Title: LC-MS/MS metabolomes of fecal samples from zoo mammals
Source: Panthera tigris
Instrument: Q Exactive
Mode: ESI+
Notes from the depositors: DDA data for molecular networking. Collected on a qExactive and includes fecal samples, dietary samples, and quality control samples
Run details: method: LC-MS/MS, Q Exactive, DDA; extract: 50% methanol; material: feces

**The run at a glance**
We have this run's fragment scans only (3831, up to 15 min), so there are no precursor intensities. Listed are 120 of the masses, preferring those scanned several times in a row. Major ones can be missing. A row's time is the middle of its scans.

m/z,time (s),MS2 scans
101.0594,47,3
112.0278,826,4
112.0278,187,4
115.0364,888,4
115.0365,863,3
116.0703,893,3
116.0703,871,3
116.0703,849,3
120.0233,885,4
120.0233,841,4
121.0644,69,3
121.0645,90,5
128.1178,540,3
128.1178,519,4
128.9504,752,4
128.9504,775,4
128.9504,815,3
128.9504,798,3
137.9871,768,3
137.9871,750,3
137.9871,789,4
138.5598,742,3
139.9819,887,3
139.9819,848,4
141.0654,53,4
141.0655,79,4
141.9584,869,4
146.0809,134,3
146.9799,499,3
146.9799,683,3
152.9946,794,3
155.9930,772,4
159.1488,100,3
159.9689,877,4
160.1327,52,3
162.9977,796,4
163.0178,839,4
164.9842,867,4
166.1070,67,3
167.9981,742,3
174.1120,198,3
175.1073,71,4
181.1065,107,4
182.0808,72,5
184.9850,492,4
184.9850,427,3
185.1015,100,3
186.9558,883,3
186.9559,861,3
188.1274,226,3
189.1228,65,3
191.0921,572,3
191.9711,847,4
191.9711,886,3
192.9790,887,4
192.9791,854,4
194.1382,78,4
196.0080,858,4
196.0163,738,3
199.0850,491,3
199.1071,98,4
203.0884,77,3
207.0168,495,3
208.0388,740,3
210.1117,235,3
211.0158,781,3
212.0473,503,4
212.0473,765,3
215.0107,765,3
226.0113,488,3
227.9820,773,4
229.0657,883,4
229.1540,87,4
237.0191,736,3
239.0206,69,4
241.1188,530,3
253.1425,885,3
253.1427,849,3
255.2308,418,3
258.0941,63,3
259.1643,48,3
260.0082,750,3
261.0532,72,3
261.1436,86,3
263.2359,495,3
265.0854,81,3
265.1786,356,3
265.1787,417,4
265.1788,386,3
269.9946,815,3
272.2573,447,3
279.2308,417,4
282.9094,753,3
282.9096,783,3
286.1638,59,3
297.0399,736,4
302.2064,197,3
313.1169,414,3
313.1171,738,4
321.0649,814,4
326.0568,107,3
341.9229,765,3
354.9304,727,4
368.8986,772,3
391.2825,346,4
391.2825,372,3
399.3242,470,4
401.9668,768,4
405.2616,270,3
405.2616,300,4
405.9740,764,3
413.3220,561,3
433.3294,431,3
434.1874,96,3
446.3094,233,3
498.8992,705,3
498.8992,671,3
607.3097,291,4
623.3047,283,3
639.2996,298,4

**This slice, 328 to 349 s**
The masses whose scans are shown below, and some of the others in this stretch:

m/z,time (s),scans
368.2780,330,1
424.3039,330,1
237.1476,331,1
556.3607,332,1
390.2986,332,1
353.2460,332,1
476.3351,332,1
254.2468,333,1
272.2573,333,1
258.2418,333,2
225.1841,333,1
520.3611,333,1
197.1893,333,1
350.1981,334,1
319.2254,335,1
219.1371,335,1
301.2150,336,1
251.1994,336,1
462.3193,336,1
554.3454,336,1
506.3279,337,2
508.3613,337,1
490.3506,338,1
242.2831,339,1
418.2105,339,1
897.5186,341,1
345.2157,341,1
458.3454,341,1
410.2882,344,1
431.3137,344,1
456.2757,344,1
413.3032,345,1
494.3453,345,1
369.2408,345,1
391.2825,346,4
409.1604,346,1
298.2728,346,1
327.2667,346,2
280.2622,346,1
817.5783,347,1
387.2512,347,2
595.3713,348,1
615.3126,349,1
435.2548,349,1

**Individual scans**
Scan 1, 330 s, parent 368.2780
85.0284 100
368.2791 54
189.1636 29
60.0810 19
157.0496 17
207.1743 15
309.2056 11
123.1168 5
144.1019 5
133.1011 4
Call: Level 3: CAR 14:2 | C21H37NO4 | [M+H]+.
Peak assignments:
- 60.0810 = C3H10N+
- 85.0284 = C4H5O2+
- 123.1168 = C9H15+
- 133.1011 = C10H13+
- 144.1019 = C7H14NO2+
- 157.0496 = C7H9O4+
- 189.1636 = C14H21+
- 207.1743 = C14H23O+
- 309.2056 = C18H29O4+ (C3H9N lost)
- 368.2791 = precursor

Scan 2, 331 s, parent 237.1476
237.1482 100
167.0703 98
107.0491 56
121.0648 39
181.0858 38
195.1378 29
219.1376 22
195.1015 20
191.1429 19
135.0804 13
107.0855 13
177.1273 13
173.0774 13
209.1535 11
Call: The ion is C14H21O3+.
Peak assignments:
- 107.0491 = C7H7O+
- 107.0855 = C8H11+
- 121.0648 = C8H9O+
- 135.0804 = C9H11O+
- 167.0703 = C9H11O3+ (C5H10 lost)
- 177.1273 = C12H17O+ (C2H4O2 lost)
- 181.0858 = C10H13O3+ (C4H8 lost)
- 191.1429 = C13H19O+ (CH2O2 lost)
- 195.1015 = C11H15O3+ (C3H6 lost)
- 195.1378 = C12H19O2+ (C2H2O lost)
- 209.1535 = C13H21O2+ (CO lost)
- 219.1376 = C14H19O2+ (H2O lost)
- 237.1482 = precursor

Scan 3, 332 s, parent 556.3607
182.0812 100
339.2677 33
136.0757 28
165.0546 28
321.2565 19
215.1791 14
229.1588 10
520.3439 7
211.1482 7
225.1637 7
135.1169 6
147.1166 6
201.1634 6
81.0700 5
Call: [M+H]+ of C33H49NO6: Tyr-DCA, CC(CCC(=O)NC(Cc1ccc(O)cc1)C(=O)O)C1CCC2C3CCC4CC(O)CCC4(C)C3CC(O)C12C, or an isomer much like it. Class: Steroids and steroid derivatives.
Ranked candidates for C33H49NO6 [M+H]+:
- Tyr-DCA, CC(CCC(=O)NC(Cc1ccc(O)cc1)C(=O)O)C1CCC2C3CCC4CC(O)CCC4(C)C3CC(O)C12C, p=0.43
- Tyr-CDCA, CC(CCC(=O)NC(Cc1ccc(O)cc1)C(=O)O)C1CCC2C3C(O)CC4CC(O)CCC4(C)C3CCC12C, p=0.08
- other, p=0.49
Peak assignments:
- 81.0700 = C6H9+
- 135.1169 = C10H15+
- 136.0757 = C8H10NO+
- 147.1166 = C11H15+
- 165.0546 = C9H9O3+
- 182.0812 = C9H12NO3+
- 201.1634 = C15H21+
- 211.1482 = C16H19+
- 215.1791 = C16H23+
- 225.1637 = C17H21+
- 229.1588 = C16H21O+
- 321.2565 = C24H33+
- 339.2677 = C24H35O+
- 520.3439 = C33H46NO4+ (2 H2O lost)

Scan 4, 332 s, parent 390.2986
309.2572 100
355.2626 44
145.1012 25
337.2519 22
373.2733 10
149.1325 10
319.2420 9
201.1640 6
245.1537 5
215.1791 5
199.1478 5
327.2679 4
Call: The ion is C24H40NO3+. Class: Steroids and steroid derivatives.
Ranked candidates:
- CC(CCC(=O)O)C1CCC2C3=CCC4CCCCC4(C)C3CC(=O)C21C as [M+NH4]+ (in silico), p=0.07
- CC(CCC(=O)O)C1CCC2C3CCC4CC(N)CCC4(C)C3CC(=O)C12C as [M+H]+ (in silico), p=0.03
- other, p=0.90
Peak assignments:
- 145.1012 = C11H13+
- 149.1325 = C11H17+
- 199.1478 = C15H19+
- 201.1640 = C15H21+
- 215.1791 = C16H23+
- 245.1537 = C16H21O2+
- 309.2572 = C23H33+
- 319.2420 = C24H31+
- 327.2679 = C23H35O+ (CH5NO2 lost)
- 337.2519 = C24H33O+ (2 H2O + NH3 lost)
- 355.2626 = C24H35O2+ (H2O + NH3 lost)
- 373.2733 = C24H37O3+ (NH3 lost)

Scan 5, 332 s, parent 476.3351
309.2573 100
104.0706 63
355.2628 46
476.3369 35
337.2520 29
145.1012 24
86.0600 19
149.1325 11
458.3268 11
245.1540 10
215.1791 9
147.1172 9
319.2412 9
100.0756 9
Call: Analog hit: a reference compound | CC(CCC(=O)OCC(C)(C)N)C1CCC2C3CCC4CC(O)CCC4(C)C3CC(=O)C12C | [M+H]+ | delta +13.9793 | +O -H2. Ion C28H46NO5+, neutral C28H45NO5. Most simply CH2 oxidized to a carbonyl, position undetermined. The link is tentative.
Peak assignments:
- 86.0600 = C4H8NO+
- 104.0706 = C4H10NO2+
- 145.1012 = C11H13+
- 147.1172 = C11H15+
- 149.1325 = C11H17+
- 215.1791 = C16H23+
- 245.1540 = C16H21O2+
- 309.2573 = C23H33+
- 355.2628 = C24H35O2+
- 458.3268 = C28H44NO4+ (H2O lost)
- 476.3369 = precursor

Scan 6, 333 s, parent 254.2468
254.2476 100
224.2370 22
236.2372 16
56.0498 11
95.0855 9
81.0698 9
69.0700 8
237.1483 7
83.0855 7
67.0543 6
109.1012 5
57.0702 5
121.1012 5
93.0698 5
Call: The ion is C16H32NO+.
Peak assignments:
- 56.0498 = C3H6N+
- 57.0702 = C4H9+
- 67.0543 = C5H7+
- 69.0700 = C5H9+
- 81.0698 = C6H9+
- 83.0855 = C6H11+
- 93.0698 = C7H9+
- 95.0855 = C7H11+
- 109.1012 = C8H13+
- 121.1012 = C9H13+
- 224.2370 = C15H30N+ (CH2O lost)
- 236.2372 = C16H30N+ (H2O lost)
- 254.2476 = precursor

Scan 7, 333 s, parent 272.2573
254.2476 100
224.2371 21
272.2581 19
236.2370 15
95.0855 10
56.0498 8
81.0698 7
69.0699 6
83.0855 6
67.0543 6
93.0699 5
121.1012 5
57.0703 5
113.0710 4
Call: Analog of SPB 17:1;O2; mass difference -14.0157, -CH2. Ion C16H34NO2+, neutral C16H33NO2. Likely change: one CH2 fewer (demethylated form or lower homolog). The formula is firmer than the structure.
Peak assignments:
- 56.0498 = C3H6N+
- 57.0703 = C4H9+
- 67.0543 = C5H7+
- 69.0699 = C5H9+
- 81.0698 = C6H9+
- 83.0855 = C6H11+
- 93.0699 = C7H9+
- 95.0855 = C7H11+
- 121.1012 = C9H13+
- 224.2371 = C15H30N+ (CH4O2 lost)
- 236.2370 = C16H30N+ (2 H2O lost)
- 254.2476 = C16H32NO+ (H2O lost)
- 272.2581 = precursor

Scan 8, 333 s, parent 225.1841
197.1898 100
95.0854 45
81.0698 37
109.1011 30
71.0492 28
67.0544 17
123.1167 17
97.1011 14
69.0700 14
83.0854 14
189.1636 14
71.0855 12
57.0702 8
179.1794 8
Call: The ion is C14H25O2+. Class: Fatty Acyls.
Peak assignments:
- 57.0702 = C4H9+
- 67.0544 = C5H7+
- 69.0700 = C5H9+
- 71.0492 = C4H7O+
- 71.0855 = C5H11+
- 81.0698 = C6H9+
- 83.0854 = C6H11+
- 95.0854 = C7H11+
- 97.1011 = C7H13+
- 109.1011 = C8H13+
- 123.1167 = C9H15+
- 179.1794 = C13H23+ (CH2O2 lost)
- 189.1636 = C14H21+ (2 H2O lost)
- 197.1898 = C13H25O+ (CO lost)

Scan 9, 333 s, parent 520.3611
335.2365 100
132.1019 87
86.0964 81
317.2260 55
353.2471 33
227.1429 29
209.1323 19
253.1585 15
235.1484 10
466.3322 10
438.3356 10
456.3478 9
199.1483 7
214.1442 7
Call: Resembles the [M+H]+ spectrum of Ile/Leu-gMCA (CCC(C)C(NC(=O)CCC(C)C1CCC2C3C(O)C(O)C4CC(O)CCC4(C)C3CCC12C)C(=O)O, m/z 522.3789); the precursor differs by -H2. Ion C30H50NO6+, neutral C30H49NO6. The scaffold is a hypothesis.
Peak assignments:
- 86.0964 = C5H12N+
- 132.1019 = C6H14NO2+
- 199.1483 = C15H19+
- 209.1323 = C16H17+
- 214.1442 = C11H20NO3+
- 227.1429 = C16H19O+
- 235.1484 = C18H19+
- 438.3356 = C29H44NO2+
- 466.3322 = C30H44NO3+ (3 H2O lost)

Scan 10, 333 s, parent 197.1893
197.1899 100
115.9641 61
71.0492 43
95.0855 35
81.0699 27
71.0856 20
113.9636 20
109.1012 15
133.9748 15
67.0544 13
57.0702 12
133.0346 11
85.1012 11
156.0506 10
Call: The ion is C13H25O+. May be an in-source fragment.
Peak assignments:
- 57.0702 = C4H9+
- 67.0544 = C5H7+
- 71.0492 = C4H7O+
- 71.0856 = C5H11+
- 81.0699 = C6H9+
- 85.1012 = C6H13+
- 95.0855 = C7H11+
- 109.1012 = C8H13+ (C5H12O lost)
- 197.1899 = precursor

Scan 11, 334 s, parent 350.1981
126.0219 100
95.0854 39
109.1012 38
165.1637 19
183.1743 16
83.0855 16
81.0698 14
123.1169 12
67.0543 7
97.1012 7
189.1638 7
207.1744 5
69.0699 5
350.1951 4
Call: Likely formula C16H31NO5S ([M+H]+, ion C16H32NO5S+). Class: Fatty Acyls.
Peak assignments:
- 67.0543 = C5H7+
- 69.0699 = C5H9+
- 81.0698 = C6H9+
- 83.0855 = C6H11+
- 95.0854 = C7H11+
- 97.1012 = C7H13+
- 109.1012 = C8H13+
- 123.1169 = C9H15+
- 126.0219 = C2H8NO3S+
- 165.1637 = C12H21+
- 183.1743 = C12H23O+
- 189.1638 = C14H21+
- 207.1744 = C14H23O+

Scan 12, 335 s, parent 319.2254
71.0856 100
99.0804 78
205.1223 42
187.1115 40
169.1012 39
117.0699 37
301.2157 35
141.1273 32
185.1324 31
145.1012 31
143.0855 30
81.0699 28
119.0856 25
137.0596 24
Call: The ion is C20H31O3+.
Peak assignments:
- 71.0856 = C5H11+
- 81.0699 = C6H9+
- 99.0804 = C6H11O+
- 117.0699 = C9H9+
- 119.0856 = C9H11+
- 137.0596 = C8H9O2+
- 141.1273 = C9H17O+
- 143.0855 = C11H11+
- 145.1012 = C11H13+
- 169.1012 = C13H13+
- 185.1324 = C14H17+
- 187.1115 = C13H15O+
- 205.1223 = C13H17O2+
- 301.2157 = C20H29O2+ (H2O lost)

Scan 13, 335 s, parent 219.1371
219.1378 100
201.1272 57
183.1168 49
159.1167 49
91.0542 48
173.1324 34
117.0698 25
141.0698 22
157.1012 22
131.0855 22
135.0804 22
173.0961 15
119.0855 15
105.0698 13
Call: The ion is C14H19O2+.
Peak assignments:
- 91.0542 = C7H7+
- 105.0698 = C8H9+
- 117.0698 = C9H9+
- 119.0855 = C9H11+
- 131.0855 = C10H11+ (C4H8O2 lost)
- 135.0804 = C9H11O+ (C5H8O lost)
- 141.0698 = C11H9+
- 157.1012 = C12H13+ (C2H6O2 lost)
- 159.1167 = C12H15+ (C2H4O2 lost)
- 173.0961 = C12H13O+ (C2H6O lost)
- 173.1324 = C13H17+ (CH2O2 lost)
- 183.1168 = C14H15+ (2 H2O lost)
- 201.1272 = C14H17O+ (H2O lost)
- 219.1378 = precursor

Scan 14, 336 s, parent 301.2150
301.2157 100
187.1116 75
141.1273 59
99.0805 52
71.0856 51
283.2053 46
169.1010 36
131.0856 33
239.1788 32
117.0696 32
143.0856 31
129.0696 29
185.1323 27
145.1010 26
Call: The ion is C20H29O2+.
Peak assignments:
- 71.0856 = C5H11+
- 99.0805 = C6H11O+
- 117.0696 = C9H9+
- 129.0696 = C10H9+
- 131.0856 = C10H11+
- 141.1273 = C9H17O+
- 143.0856 = C11H11+
- 145.1010 = C11H13+
- 169.1010 = C13H13+
- 185.1323 = C14H17+
- 187.1116 = C13H15O+
- 239.1788 = C18H23+ (C2H6O2 lost)
- 283.2053 = C20H27O+ (H2O lost)
- 301.2157 = precursor

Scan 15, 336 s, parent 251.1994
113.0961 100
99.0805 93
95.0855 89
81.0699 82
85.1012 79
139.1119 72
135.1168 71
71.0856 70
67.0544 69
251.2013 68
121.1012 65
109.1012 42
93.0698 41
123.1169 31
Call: The ion is C16H27O2+.
Peak assignments:
- 67.0544 = C5H7+
- 71.0856 = C5H11+
- 81.0699 = C6H9+
- 85.1012 = C6H13+
- 93.0698 = C7H9+
- 95.0855 = C7H11+
- 99.0805 = C6H11O+
- 109.1012 = C8H13+
- 113.0961 = C7H13O+
- 121.1012 = C9H13+
- 123.1169 = C9H15+
- 135.1168 = C10H15+
- 139.1119 = C9H15O+
- 251.2013 = precursor

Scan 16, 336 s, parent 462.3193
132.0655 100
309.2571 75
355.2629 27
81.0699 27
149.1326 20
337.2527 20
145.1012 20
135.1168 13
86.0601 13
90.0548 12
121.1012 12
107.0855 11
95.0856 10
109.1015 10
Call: The ion is C27H44NO5+. Class: Steroids and steroid derivatives.
Peak assignments:
- 81.0699 = C6H9+
- 86.0601 = C4H8NO+
- 90.0548 = C3H8NO2+
- 95.0856 = C7H11+
- 107.0855 = C8H11+
- 109.1015 = C8H13+
- 121.1012 = C9H13+
- 132.0655 = C5H10NO3+
- 135.1168 = C10H15+
- 145.1012 = C11H13+
- 149.1326 = C11H17+
- 309.2571 = C23H33+
- 337.2527 = C24H33O+
- 355.2629 = C24H35O2+

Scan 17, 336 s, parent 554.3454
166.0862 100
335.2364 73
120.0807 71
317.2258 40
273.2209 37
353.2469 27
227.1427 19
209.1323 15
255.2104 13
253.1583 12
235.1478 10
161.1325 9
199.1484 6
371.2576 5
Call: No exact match. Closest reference: Phe-gMCA, CC(CCC(=O)NC(Cc1ccccc1)C(=O)O)C1CCC2C3C(O)C(O)C4CC(O)CCC4(C)C3CCC12C ([M+H]+ 556.3633), shifted by -2.0157 (-H2). That gives C33H47NO6 ([M+H]+). The link is tentative.
Peak assignments:
- 120.0807 = C8H10N+
- 161.1325 = C12H17+
- 166.0862 = C9H12NO2+
- 199.1484 = C15H19+
- 209.1323 = C16H17+
- 227.1427 = C16H19O+
- 235.1478 = C18H19+
- 253.1583 = C18H21O+
- 317.2258 = C24H29+
- 335.2364 = C24H31O+
- 353.2469 = C24H33O2+

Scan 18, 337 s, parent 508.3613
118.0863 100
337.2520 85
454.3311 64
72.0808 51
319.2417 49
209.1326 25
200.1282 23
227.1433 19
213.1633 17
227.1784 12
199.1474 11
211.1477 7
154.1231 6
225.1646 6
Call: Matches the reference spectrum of Val-CA. Formula C29H49NO6, ion [M+H]+, structure CC(C)C(NC(=O)CCC(C)C1CCC2C3C(O)CC4CC(O)CCC4(C)C3CC(O)C12C)C(=O)O.
Peak assignments:
- 118.0863 = C5H12NO2+ (piece *NC(C(=O)O)C(C)C)
- 154.1231 = C9H16NO+
- 199.1474 = C15H19+
- 200.1282 = C10H18NO3+ (piece *C(C)CCC(=O)NC(C(=O)O)C(C)C)
- 209.1326 = C16H17+
- 211.1477 = C16H19+
- 213.1633 = C16H21+
- 225.1646 = C17H21+
- 227.1433 = C16H19O+
- 227.1784 = C17H23+
- 454.3311 = C29H44NO3+ (3 H2O lost)

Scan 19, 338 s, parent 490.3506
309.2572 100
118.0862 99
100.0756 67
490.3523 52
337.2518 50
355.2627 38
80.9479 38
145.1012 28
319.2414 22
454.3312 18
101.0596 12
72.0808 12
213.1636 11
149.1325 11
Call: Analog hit: a known compound | CC(CCC(=O)OCC(C)(C)N)C1CCC2C3CCC4CC(O)CCC4(C)C3CC(=O)C12C | [M+H]+ | delta +27.9949 | +CO. Formula C29H47NO5, [M+H]+. The link is tentative.
Peak assignments:
- 72.0808 = C4H10N+
- 100.0756 = C5H10NO+
- 118.0862 = C5H12NO2+
- 145.1012 = C11H13+
- 149.1325 = C11H17+
- 213.1636 = C16H21+
- 309.2572 = C23H33+
- 355.2627 = C24H35O2+
- 454.3312 = C29H44NO3+ (2 H2O lost)
- 490.3523 = precursor

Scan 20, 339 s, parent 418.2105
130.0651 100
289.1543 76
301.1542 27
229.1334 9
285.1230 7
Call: Likely formula C25H27N3O3 ([M+H]+, ion C25H28N3O3+).
Peak assignments:
- 130.0651 = C9H8N+
- 229.1334 = C14H17N2O+
- 285.1230 = C16H17N2O3+
- 289.1543 = C16H21N2O3+
- 301.1542 = C17H21N2O3+

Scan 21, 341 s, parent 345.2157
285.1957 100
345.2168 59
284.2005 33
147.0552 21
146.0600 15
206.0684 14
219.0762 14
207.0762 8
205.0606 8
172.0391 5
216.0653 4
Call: Likely formula C20H28N2O3 ([M+H]+, ion C20H29N2O3+).
Peak assignments:
- 146.0600 = C9H8NO+
- 147.0552 = C8H7N2O+
- 172.0391 = C10H6NO2+
- 205.0606 = C10H9N2O3+
- 206.0684 = C10H10N2O3+•
- 207.0762 = C10H11N2O3+
- 216.0653 = C12H10NO3+
- 219.0762 = C11H11N2O3+
- 284.2005 = C19H26NO+ (CH3NO2 lost)
- 285.1957 = C18H25N2O+ (C2H4O2 lost)
- 345.2168 = precursor

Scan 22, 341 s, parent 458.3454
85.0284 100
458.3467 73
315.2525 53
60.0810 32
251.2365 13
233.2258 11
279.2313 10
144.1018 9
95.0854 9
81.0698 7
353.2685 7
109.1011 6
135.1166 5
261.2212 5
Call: Lipid: CAR 18:1;O2 (C25H47NO6, [M+H]+).
Peak assignments:
- 60.0810 = C3H10N+
- 81.0698 = C6H9+
- 85.0284 = C4H5O2+
- 95.0854 = C7H11+
- 109.1011 = C8H13+
- 135.1166 = C10H15+
- 144.1018 = C7H14NO2+
- 233.2258 = C17H29+
- 251.2365 = C17H31O+
- 279.2313 = C18H31O2+
- 315.2525 = C18H35O4+
- 353.2685 = C21H37O4+
- 458.3467 = precursor

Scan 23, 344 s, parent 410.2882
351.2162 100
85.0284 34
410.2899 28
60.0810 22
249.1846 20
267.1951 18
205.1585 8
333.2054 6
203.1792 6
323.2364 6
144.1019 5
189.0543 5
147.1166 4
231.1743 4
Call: The ion is C23H40NO5+. Class: Fatty Acyls.
Peak assignments:
- 60.0810 = C3H10N+
- 85.0284 = C4H5O2+
- 144.1019 = C7H14NO2+
- 147.1166 = C11H15+
- 189.0543 = C11H9O3+
- 203.1792 = C15H23+
- 205.1585 = C14H21O+
- 231.1743 = C16H23O+
- 249.1846 = C16H25O2+
- 267.1951 = C16H27O3+
- 333.2054 = C20H29O4+
- 351.2162 = C20H31O5+ (C3H9N lost)
- 410.2899 = precursor

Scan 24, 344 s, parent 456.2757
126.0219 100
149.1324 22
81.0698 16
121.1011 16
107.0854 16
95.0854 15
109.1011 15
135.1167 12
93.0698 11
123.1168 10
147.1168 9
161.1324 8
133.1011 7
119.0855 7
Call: The ion is C24H42NO5S+.
Peak assignments:
- 81.0698 = C6H9+
- 93.0698 = C7H9+
- 95.0854 = C7H11+
- 107.0854 = C8H11+
- 109.1011 = C8H13+
- 119.0855 = C9H11+
- 121.1011 = C9H13+
- 123.1168 = C9H15+
- 126.0219 = C2H8NO3S+
- 133.1011 = C10H13+
- 135.1167 = C10H15+
- 147.1168 = C11H15+
- 149.1324 = C11H17+
- 161.1324 = C12H17+

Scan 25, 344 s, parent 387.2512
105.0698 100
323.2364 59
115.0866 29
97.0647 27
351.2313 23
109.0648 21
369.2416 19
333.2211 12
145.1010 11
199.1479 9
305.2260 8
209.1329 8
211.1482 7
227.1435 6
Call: The ion is C24H35O4+. Class: Steroids and steroid derivatives.
Peak assignments:
- 97.0647 = C6H9O+
- 105.0698 = C8H9+
- 109.0648 = C7H9O+
- 145.1010 = C11H13+
- 199.1479 = C15H19+
- 209.1329 = C16H17+
- 211.1482 = C16H19+
- 227.1435 = C16H19O+
- 305.2260 = C23H29+
- 323.2364 = C23H31O+ (CH2O2 + H2O lost)
- 333.2211 = C24H29O+ (3 H2O lost)
- 351.2313 = C24H31O2+ (2 H2O lost)
- 369.2416 = C24H33O3+ (H2O lost)

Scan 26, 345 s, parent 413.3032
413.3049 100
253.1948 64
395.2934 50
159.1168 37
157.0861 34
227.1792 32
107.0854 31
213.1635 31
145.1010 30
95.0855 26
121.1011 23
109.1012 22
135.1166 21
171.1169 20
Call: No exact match. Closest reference: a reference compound, CC(CCC(O)C(C)C(=O)O)C1CCC2C3C(O)CC4CC(O)CCC4(C)C3CCC12C ([M+H-2H2O]+ 415.3207), shifted by -2.0157 (-H2). Ion formula C27H41O3+. Treat the relationship as a lead only.
Peak assignments:
- 95.0855 = C7H11+
- 107.0854 = C8H11+
- 109.1012 = C8H13+
- 121.1011 = C9H13+
- 135.1166 = C10H15+
- 145.1010 = C11H13+
- 157.0861 = C8H13O3+
- 159.1168 = C12H15+
- 171.1169 = C13H15+
- 213.1635 = C16H21+
- 227.1792 = C17H23+
- 253.1948 = C19H25+
- 395.2934 = C27H39O2+ (H2O lost)
- 413.3049 = precursor

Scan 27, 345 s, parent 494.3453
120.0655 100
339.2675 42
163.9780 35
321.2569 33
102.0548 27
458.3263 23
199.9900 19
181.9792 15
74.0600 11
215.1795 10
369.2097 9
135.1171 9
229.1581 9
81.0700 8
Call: [M+H]+ of C28H47NO6: Thr-DCA, CC(O)C(NC(=O)CCC(C)C1CCC2C3CCC4CC(O)CCC4(C)C3CC(O)C12C)C(=O)O, or an isomer much like it. Class: Steroids and steroid derivatives.
Ranked candidates for C28H47NO6 [M+H]+:
- Thr-DCA, CC(O)C(NC(=O)CCC(C)C1CCC2C3CCC4CC(O)CCC4(C)C3CC(O)C12C)C(=O)O, p=0.10
- CC(CCC(=O)NC(CCO)C(=O)O)C1CCC2C3CCC4CC(O)CCC4(C)C3CC(O)C12C (in silico), p=0.03
- other, p=0.87
Peak assignments:
- 74.0600 = C3H8NO+
- 81.0700 = C6H9+
- 102.0548 = C4H8NO2+
- 120.0655 = C4H10NO3+
- 135.1171 = C10H15+
- 215.1795 = C16H23+
- 229.1581 = C16H21O+
- 458.3263 = C28H44NO4+ (2 H2O lost)

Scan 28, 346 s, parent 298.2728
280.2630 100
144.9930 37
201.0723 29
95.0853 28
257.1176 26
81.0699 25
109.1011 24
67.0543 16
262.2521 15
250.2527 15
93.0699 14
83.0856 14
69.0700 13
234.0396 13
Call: The ion is C18H36NO2+.
Peak assignments:
- 67.0543 = C5H7+
- 69.0700 = C5H9+
- 81.0699 = C6H9+
- 83.0856 = C6H11+
- 93.0699 = C7H9+
- 95.0853 = C7H11+
- 109.1011 = C8H13+
- 250.2527 = C17H32N+ (CH4O2 lost)
- 262.2521 = C18H32N+ (2 H2O lost)
- 280.2630 = C18H34NO+ (H2O lost)

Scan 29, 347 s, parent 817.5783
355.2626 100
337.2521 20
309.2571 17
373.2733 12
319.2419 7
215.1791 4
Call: The ion is C48H81O10+. Class: Steroids and steroid derivatives.
Peak assignments:
- 215.1791 = C16H23+
- 309.2571 = C23H33+
- 319.2419 = C24H31+
- 337.2521 = C24H33O+
- 355.2626 = C24H35O2+
- 373.2733 = C24H37O3+

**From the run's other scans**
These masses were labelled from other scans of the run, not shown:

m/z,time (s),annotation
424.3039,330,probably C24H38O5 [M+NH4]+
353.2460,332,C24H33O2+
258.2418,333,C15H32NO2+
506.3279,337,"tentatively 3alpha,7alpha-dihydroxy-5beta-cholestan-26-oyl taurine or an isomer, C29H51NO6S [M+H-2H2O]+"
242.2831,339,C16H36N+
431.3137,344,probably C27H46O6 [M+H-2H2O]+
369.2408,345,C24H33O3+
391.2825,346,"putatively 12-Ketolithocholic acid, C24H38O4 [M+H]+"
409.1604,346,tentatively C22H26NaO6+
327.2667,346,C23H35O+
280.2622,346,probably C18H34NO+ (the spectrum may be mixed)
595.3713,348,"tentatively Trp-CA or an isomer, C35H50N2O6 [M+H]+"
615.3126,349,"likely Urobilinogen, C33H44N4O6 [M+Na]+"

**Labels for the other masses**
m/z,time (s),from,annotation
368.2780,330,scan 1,"CAR 14:2, C21H37NO4 [M+H]+"
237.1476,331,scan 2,C14H21O3+
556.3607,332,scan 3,"Tyr-DCA or an isomer, C33H49NO6 [M+H]+"
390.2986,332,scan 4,C24H40NO3+
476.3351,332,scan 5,probably C28H45NO5 [M+H]+
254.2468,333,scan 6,C16H32NO+
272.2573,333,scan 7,C16H34NO2+
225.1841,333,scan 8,C14H25O2+
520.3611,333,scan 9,probably C30H49NO6 [M+H]+
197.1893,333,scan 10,C13H25O+
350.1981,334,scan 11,probably C16H31NO5S [M+H]+
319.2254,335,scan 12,C20H31O3+
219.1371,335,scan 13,C14H19O2+
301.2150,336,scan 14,C20H29O2+
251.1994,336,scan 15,C16H27O2+
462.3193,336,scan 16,C27H44NO5+
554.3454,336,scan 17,probably C33H47NO6 [M+H]+
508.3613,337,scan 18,"putatively Val-CA, C29H49NO6 [M+H]+"
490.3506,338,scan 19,probably C29H47NO5 [M+H]+
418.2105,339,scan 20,probably C25H27N3O3 [M+H]+
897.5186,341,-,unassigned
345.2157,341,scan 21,probably C20H28N2O3 [M+H]+
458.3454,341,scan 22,"CAR 18:1;O2, C25H47NO6 [M+H]+"
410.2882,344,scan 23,C23H40NO5+
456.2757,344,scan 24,C24H42NO5S+
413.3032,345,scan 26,C27H41O3+
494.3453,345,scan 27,"Thr-DCA or an isomer, C28H47NO6 [M+H]+"
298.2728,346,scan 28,C18H36NO2+
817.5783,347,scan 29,C48H81O10+
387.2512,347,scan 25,C24H35O4+
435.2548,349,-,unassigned